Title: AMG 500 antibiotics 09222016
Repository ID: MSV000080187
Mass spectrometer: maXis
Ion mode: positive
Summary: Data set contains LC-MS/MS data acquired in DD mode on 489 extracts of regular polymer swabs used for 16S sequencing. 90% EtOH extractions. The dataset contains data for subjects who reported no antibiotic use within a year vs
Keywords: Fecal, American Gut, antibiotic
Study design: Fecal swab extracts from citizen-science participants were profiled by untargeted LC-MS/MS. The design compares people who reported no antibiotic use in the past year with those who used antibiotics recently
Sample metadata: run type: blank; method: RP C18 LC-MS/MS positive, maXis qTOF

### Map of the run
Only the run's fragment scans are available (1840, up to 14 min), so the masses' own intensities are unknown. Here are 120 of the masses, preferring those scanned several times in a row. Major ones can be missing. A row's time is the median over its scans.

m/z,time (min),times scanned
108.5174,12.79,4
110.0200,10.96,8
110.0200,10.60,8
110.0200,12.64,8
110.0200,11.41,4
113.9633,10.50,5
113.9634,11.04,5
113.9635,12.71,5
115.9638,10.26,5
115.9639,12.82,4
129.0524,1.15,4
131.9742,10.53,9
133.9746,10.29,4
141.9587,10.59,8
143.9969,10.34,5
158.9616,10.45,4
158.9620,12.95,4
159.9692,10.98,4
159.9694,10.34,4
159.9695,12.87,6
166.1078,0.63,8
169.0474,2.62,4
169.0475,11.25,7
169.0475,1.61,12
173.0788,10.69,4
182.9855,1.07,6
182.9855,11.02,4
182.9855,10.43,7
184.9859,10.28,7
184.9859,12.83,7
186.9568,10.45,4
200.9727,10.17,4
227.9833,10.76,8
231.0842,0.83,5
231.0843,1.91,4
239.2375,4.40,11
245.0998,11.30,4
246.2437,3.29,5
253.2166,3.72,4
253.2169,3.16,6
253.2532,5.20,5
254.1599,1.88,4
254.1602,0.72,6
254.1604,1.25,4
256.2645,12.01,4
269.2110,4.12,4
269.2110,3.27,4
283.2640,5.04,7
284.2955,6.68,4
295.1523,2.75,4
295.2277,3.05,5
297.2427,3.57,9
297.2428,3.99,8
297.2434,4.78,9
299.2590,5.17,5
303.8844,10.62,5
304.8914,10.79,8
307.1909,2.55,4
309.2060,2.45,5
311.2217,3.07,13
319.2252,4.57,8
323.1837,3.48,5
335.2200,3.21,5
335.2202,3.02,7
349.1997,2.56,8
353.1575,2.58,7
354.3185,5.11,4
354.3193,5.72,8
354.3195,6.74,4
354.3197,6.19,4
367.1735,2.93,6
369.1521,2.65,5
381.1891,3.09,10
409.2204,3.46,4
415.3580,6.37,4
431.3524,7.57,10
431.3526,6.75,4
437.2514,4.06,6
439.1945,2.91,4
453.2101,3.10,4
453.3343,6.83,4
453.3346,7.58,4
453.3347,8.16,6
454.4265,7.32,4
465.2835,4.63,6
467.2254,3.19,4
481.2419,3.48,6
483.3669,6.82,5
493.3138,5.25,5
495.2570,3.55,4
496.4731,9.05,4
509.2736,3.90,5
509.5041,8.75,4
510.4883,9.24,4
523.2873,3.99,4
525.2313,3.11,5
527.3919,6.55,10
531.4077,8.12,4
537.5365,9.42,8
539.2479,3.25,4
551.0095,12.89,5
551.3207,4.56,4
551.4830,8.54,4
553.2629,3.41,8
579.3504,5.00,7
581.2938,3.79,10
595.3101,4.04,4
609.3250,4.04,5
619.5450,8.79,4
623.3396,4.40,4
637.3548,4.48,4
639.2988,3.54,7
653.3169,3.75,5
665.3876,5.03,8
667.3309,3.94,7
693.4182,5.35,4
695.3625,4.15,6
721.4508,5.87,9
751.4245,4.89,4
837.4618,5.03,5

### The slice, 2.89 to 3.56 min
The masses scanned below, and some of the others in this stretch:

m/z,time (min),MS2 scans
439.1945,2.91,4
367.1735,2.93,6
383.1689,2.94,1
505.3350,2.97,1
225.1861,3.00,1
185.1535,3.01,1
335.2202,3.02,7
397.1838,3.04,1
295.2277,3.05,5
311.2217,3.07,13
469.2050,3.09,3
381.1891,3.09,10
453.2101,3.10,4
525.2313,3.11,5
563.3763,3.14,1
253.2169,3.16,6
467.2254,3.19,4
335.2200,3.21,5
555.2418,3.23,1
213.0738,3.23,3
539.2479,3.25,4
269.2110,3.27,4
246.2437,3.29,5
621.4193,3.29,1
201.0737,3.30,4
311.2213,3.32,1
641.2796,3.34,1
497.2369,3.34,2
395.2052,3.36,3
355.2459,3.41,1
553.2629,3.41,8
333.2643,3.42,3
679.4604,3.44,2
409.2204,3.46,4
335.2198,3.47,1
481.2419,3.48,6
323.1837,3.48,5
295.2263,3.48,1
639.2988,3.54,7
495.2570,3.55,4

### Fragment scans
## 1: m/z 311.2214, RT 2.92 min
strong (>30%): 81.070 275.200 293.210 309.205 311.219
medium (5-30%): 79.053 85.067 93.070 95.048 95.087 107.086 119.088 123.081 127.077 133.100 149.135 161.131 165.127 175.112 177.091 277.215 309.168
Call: Mass differences fit H2O to 293.210, 2 H2O to 275.200. Candidate ion formulas, none certain: C18H31O4+, score 0.91. If C18H31O4+: assigned product ions: 293.210 C18H29O3+, 275.200 C18H27O2+, 165.127 C11H17O+, 123.081 C8H11O+, 107.086 C8H11+, 93.070 C7H9+, 81.070 C6H9+. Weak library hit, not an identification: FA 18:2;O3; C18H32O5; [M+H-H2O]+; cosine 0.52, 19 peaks.

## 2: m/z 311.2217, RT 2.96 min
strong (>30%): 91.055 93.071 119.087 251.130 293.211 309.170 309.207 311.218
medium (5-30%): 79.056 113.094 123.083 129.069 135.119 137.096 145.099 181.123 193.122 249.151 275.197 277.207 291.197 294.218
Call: Mass differences fit H2O to 293.211. By mass alone: 93.071 C7H9+, 91.055 C7H7+. Commonly read as 91.055 (benzyl or tropylium), though other structures fit.

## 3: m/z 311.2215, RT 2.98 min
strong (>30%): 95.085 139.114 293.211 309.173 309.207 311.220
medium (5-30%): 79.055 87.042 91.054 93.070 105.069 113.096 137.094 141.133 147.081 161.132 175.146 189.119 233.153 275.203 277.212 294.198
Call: Ion formula C18H31O4+; adduct and structure open.

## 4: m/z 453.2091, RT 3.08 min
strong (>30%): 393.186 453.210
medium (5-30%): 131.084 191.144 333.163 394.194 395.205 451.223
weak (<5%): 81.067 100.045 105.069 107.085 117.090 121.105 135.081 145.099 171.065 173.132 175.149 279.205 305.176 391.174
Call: Ion formula probably C21H34NaO9+. Confidence 0.80.
Peak assignments:
- 105.069 = C8H9+
- 107.085 = C8H11+
- 117.090 = C6H13O2+
- 135.081 = C9H11O+
- 171.065 = C8H11O4+
- 173.132 = C13H17+
- 175.149 = C13H19+
- 305.176 = C18H25O4+
- 393.186 = C19H30NaO7+
- 394.194 = C19H31NaO7+•
- 453.210 = C21H34NaO9+ (precursor)

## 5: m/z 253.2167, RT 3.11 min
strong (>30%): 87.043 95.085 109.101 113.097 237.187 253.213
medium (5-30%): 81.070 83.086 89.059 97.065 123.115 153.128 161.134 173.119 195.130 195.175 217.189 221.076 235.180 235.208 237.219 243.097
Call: Candidate ion formulas, none certain: C16H29O2+, score 0.91. If C16H29O2+: fragments: 195.175 C13H23O+, 153.128 C10H17O+, 113.097 C7H13O+, 109.101 C8H13+, 97.065 C6H9O+, 95.085 C7H11+, 87.043 C4H7O2+, 83.086 C6H11+, 81.070 C6H9+.

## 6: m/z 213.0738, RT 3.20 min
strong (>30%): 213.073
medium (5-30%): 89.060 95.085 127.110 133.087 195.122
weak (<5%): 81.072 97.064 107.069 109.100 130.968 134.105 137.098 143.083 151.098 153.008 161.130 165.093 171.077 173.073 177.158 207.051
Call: By mass alone: 133.087 C6H13O3+, 89.060 C4H9O2+. Commonly read as 133.087 (polyethylene glycol unit), 89.060 (polyethylene glycol unit), though other structures fit.

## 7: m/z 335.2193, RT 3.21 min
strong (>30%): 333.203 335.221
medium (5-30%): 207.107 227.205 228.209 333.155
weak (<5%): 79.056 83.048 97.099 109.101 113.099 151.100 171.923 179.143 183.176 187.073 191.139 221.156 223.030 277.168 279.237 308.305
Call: Ion formula probably C18H32NaO4+.

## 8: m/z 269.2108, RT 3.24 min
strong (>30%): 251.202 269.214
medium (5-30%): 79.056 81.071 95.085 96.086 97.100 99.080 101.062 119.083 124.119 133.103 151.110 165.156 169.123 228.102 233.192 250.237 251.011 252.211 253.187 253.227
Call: By mass alone: 169.123 C10H17O2+, 95.085 C7H11+.

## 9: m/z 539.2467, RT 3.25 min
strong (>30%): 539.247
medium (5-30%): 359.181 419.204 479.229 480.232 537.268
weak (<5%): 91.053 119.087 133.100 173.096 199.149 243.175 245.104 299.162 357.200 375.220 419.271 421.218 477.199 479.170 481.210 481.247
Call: Ion formula probably C25H40NaO11+. Confidence 0.72.
Peak assignments:
- 133.100 = C10H13+
- 173.096 = C12H13O+
- 199.149 = C15H19+
- 243.175 = C17H23O+
- 299.162 = C17H24NaO3+
- 359.181 = C19H28NaO5+
- 421.218 = C21H34NaO7+
- 479.229 = C25H35O9+
- 539.247 = C25H40NaO11+ (precursor)

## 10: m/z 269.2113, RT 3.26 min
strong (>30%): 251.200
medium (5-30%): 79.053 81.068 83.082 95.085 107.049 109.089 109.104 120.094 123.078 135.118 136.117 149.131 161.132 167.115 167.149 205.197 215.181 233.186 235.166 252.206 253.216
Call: Ion formula C16H29O3+; adduct and structure open. Confidence 0.97.
Structure candidates for C16H28O3 [M+H]+, most likely first:
- NP45, CC1(C)CCCC2(C)C1CCC(C)(O)C2CC(=O)O 20%
- Pseudopyronine A, CCCCCCC1=C(O)CC(CCCCC)OC1=O 6%
- not listed 74%
Peak assignments:
- 79.053 = C6H7+
- 95.085 = C7H11+
- 107.049 = C7H7O+
- 135.118 = C10H15+
- 215.181 = C16H23+
- 251.200 = C16H27O2+

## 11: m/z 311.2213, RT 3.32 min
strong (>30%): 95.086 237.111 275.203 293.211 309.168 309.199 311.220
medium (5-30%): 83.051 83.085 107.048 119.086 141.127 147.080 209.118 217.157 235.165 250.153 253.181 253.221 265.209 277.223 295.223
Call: Likely formula C18H30O4 ([M+H]+, ion C18H31O4+).

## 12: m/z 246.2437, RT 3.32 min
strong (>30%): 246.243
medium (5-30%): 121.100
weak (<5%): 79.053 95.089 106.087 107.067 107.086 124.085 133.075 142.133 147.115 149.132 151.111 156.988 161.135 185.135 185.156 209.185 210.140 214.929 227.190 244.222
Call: Ion formula probably C14H32NO2+. This scan alone may not settle the call.

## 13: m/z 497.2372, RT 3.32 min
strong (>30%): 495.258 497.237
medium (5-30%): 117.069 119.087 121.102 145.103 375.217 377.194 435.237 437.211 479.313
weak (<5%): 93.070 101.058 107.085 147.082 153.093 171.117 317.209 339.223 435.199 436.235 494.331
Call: By mass alone: 171.117 C13H15+, 121.102 C9H13+, 119.087 C9H11+, 107.085 C8H11+, 93.070 C7H9+.

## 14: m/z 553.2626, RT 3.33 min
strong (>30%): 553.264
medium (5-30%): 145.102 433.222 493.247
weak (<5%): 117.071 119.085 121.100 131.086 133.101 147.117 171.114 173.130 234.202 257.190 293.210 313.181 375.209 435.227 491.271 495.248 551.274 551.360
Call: Ion formula probably C26H42NaO11+. Confidence 0.54.
Peak assignments:
- 117.071 = C9H9+
- 119.085 = C9H11+
- 121.100 = C9H13+
- 131.086 = C10H11+
- 133.101 = C10H13+
- 145.102 = C11H13+
- 147.117 = C11H15+
- 257.190 = C18H25O+
- 553.264 = C26H42NaO11+ (precursor)

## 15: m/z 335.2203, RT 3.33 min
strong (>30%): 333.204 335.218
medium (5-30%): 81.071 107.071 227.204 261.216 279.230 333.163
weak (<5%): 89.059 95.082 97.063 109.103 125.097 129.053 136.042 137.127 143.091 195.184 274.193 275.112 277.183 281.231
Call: Ion formula probably C18H32NaO4+. This scan alone may not settle the call.

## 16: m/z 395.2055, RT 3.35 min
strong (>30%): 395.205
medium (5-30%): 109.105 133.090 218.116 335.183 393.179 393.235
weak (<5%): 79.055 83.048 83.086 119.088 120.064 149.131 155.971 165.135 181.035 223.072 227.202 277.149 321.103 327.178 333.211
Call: Ion formula probably C19H32NaO7+. This scan alone may not settle the call.

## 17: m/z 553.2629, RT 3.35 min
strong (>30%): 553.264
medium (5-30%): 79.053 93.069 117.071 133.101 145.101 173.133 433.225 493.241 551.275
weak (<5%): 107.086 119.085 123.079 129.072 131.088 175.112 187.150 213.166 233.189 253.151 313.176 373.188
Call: Ion formula C26H42NaO11+; adduct and structure open. This scan alone may not settle the call. Confidence 0.93.
Peak assignments:
- 93.069 = C7H9+
- 107.086 = C8H11+
- 119.085 = C9H11+
- 123.079 = C6H12NaO+
- 133.101 = C10H13+
- 145.101 = C11H13+
- 173.133 = C13H17+
- 175.112 = C12H15O+
- 313.176 = C18H26NaO3+
- 373.188 = C18H29O8+
- 493.241 = C24H38NaO9+
- 553.264 = C26H42NaO11+ (precursor)

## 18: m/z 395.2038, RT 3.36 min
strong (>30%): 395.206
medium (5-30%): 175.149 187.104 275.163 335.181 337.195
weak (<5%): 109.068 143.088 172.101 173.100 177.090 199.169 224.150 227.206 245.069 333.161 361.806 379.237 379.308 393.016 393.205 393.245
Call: Ion formula probably C19H32NaO7+.

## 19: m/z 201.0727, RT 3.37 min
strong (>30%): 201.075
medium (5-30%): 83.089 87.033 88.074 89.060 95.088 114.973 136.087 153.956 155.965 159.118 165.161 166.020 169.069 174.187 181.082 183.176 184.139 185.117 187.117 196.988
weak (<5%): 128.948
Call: By mass alone: 89.060 C4H9O2+. Commonly read as 89.060 (polyethylene glycol unit), though other structures fit.

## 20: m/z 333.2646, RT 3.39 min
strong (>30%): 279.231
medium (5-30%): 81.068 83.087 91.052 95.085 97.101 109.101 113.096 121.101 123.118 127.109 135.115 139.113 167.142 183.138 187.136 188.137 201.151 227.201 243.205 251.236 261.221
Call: Likely formula C18H36O5 ([M+H]+, ion C18H37O5+). This scan alone may not settle the call. Confidence 0.76.
Structure candidates for C18H36O5 [M+H]+, most likely first:
- Isophloionolic acid, O=C(O)CCCCCCCC(O)C(O)CCCCCCCCO 13%
- 9,10,13-trihydroxystearic acid, CCCCCC(O)CCC(O)C(O)CCCCCCCC(=O)O 6%
- 9,10,12-trihydroxyoctadecanoic acid, CCCCCCC(O)CC(O)C(O)CCCCCCCC(=O)O 3%
- not listed 78%
Peak assignments:
- 95.085 = C7H11+
- 97.101 = C7H13+
- 109.101 = C8H13+
- 113.096 = C7H13O+
- 121.101 = C9H13+
- 167.142 = C11H19O+
- 183.138 = C11H19O2+
- 227.201 = C14H27O2+
- 251.236 = C17H31O+
- 261.221 = C18H29O+
- 279.231 = C18H31O2+

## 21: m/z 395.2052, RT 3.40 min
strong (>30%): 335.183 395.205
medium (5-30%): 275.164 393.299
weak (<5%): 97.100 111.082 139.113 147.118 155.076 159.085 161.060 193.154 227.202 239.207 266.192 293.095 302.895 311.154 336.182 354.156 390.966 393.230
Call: Ion formula probably C19H32NaO7+. This scan alone may not settle the call. Confidence 0.78.
Peak assignments:
- 97.100 = C7H13+
- 147.118 = C11H15+
- 161.060 = C10H9O2+
- 275.164 = C17H23O3+
- 335.183 = C17H28NaO5+
- 395.205 = C19H32NaO7+ (precursor)

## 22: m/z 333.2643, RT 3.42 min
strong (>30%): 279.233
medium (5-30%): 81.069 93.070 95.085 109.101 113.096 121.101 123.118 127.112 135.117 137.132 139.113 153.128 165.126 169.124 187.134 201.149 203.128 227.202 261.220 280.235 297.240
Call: Likely formula C18H36O5 ([M+H]+, ion C18H37O5+). Confidence 0.97. Likely class: Fatty Acyls.
Structure candidates for C18H36O5 [M+H]+, most likely first:
- 10,11,12-trihydroxyoctadecanoic acid, CCCCCCC(O)C(O)C(O)CCCCCCCCC(=O)O 9%
- 9,11,12-trihydroxyoctadecanoic acid, CCCCCCC(O)C(O)CC(O)CCCCCCCC(=O)O 4%
- 9,10,12-trihydroxyoctadecanoic acid, CCCCCCC(O)CC(O)C(O)CCCCCCCC(=O)O 4%
- Isophloionolic acid, O=C(O)CCCCCCCC(O)C(O)CCCCCCCCO 3%
- not listed 80%
Peak assignments:
- 81.069 = C6H9+
- 93.070 = C7H9+
- 95.085 = C7H11+
- 109.101 = C8H13+
- 113.096 = C7H13O+
- 121.101 = C9H13+
- 123.118 = C9H15+
- 127.112 = C8H15O+
- 135.117 = C10H15+
- 137.132 = C10H17+
- 153.128 = C10H17O+
- 201.149 = C11H21O3+
- 203.128 = C10H19O4+
- 261.220 = C18H29O+
- 279.233 = C18H31O2+
- 297.240 = C18H33O3+

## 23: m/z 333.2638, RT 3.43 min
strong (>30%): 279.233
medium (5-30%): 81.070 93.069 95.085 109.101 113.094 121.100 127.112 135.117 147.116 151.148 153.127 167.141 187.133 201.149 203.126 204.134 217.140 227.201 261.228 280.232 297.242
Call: Likely formula C18H36O5 ([M+H]+, ion C18H37O5+). Confidence 0.94.
Structure candidates for C18H36O5 [M+H]+, most likely first:
- 10,11,12-trihydroxyoctadecanoic acid, CCCCCCC(O)C(O)C(O)CCCCCCCCC(=O)O 9%
- 9,11,12-trihydroxyoctadecanoic acid, CCCCCCC(O)C(O)CC(O)CCCCCCCC(=O)O 4%
- 9,10,12-trihydroxyoctadecanoic acid, CCCCCCC(O)CC(O)C(O)CCCCCCCC(=O)O 4%
- Isophloionolic acid, O=C(O)CCCCCCCC(O)C(O)CCCCCCCCO 3%
- not listed 80%
Peak assignments:
- 81.070 = C6H9+
- 93.069 = C7H9+
- 95.085 = C7H11+
- 109.101 = C8H13+
- 127.112 = C8H15O+
- 135.117 = C10H15+
- 147.116 = C11H15+
- 151.148 = C11H19+
- 153.127 = C10H17O+
- 187.133 = C10H19O3+
- 201.149 = C11H21O3+
- 227.201 = C14H27O2+
- 279.233 = C18H31O2+
- 297.242 = C18H33O3+

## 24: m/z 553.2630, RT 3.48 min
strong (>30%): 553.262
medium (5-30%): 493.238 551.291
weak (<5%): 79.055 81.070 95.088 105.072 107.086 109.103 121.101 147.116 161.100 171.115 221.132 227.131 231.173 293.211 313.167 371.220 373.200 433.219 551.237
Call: Ion formula probably C26H42NaO11+. This scan alone may not settle the call.

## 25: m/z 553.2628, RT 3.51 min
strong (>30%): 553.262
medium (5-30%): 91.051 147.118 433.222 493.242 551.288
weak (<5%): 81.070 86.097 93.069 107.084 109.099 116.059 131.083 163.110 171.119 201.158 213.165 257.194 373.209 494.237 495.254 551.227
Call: Mass differences fit C2H4O2 to 493.242. By mass alone: 93.069 C7H9+, 86.097 C5H12N+, 81.070 C6H9+. Commonly read as 86.097 (leucine or isoleucine immonium), though other structures fit.

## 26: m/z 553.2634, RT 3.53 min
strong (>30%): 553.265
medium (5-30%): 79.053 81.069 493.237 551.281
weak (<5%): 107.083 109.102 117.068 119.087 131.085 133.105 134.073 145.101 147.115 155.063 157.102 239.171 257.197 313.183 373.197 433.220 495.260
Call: Ion formula probably C26H42NaO11+. This scan alone may not settle the call.

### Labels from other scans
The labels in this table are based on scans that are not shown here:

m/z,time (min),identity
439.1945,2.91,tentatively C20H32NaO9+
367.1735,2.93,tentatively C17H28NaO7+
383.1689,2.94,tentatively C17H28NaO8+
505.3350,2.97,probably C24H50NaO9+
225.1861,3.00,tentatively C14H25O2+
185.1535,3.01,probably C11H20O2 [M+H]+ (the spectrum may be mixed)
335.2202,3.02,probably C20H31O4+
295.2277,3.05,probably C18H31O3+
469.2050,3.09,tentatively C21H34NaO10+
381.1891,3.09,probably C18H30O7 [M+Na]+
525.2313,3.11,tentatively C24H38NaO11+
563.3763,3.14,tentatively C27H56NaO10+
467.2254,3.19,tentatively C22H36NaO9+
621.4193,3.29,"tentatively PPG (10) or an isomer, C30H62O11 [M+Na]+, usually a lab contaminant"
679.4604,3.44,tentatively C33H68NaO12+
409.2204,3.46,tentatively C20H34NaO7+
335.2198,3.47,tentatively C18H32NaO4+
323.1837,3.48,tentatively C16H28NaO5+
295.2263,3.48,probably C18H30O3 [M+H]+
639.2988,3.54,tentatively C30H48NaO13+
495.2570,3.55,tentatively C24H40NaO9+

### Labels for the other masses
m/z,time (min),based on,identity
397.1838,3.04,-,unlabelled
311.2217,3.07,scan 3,probably C18H31O4+
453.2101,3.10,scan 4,tentatively C21H34NaO9+
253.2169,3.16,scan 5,unlabelled
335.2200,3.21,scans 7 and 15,tentatively C18H32NaO4+
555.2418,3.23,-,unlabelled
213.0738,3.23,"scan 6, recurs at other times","unlabelled (perhaps background, or a peak's tail)"
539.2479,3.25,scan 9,tentatively C25H40NaO11+
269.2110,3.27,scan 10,C16H29O3+
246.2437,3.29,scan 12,tentatively C14H32NO2+
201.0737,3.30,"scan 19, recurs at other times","unlabelled (perhaps background, or a peak's tail)"
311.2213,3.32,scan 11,probably C18H30O4 [M+H]+
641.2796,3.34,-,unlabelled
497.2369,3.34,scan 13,unlabelled
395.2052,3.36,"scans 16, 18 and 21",tentatively C19H32NaO7+
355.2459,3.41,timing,probably [M+Na]+ of the molecule that gives 333.2643 (C18H36O5)
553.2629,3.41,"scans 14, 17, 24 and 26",tentatively C26H42NaO11+
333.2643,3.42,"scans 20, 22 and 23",probably C18H36O5 [M+H]+
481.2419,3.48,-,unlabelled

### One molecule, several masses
- At 3.42 min, 2 masses probably come from one molecule, C18H36O5: 333.2643 [M+H]+ and 355.2459 [M+Na]+.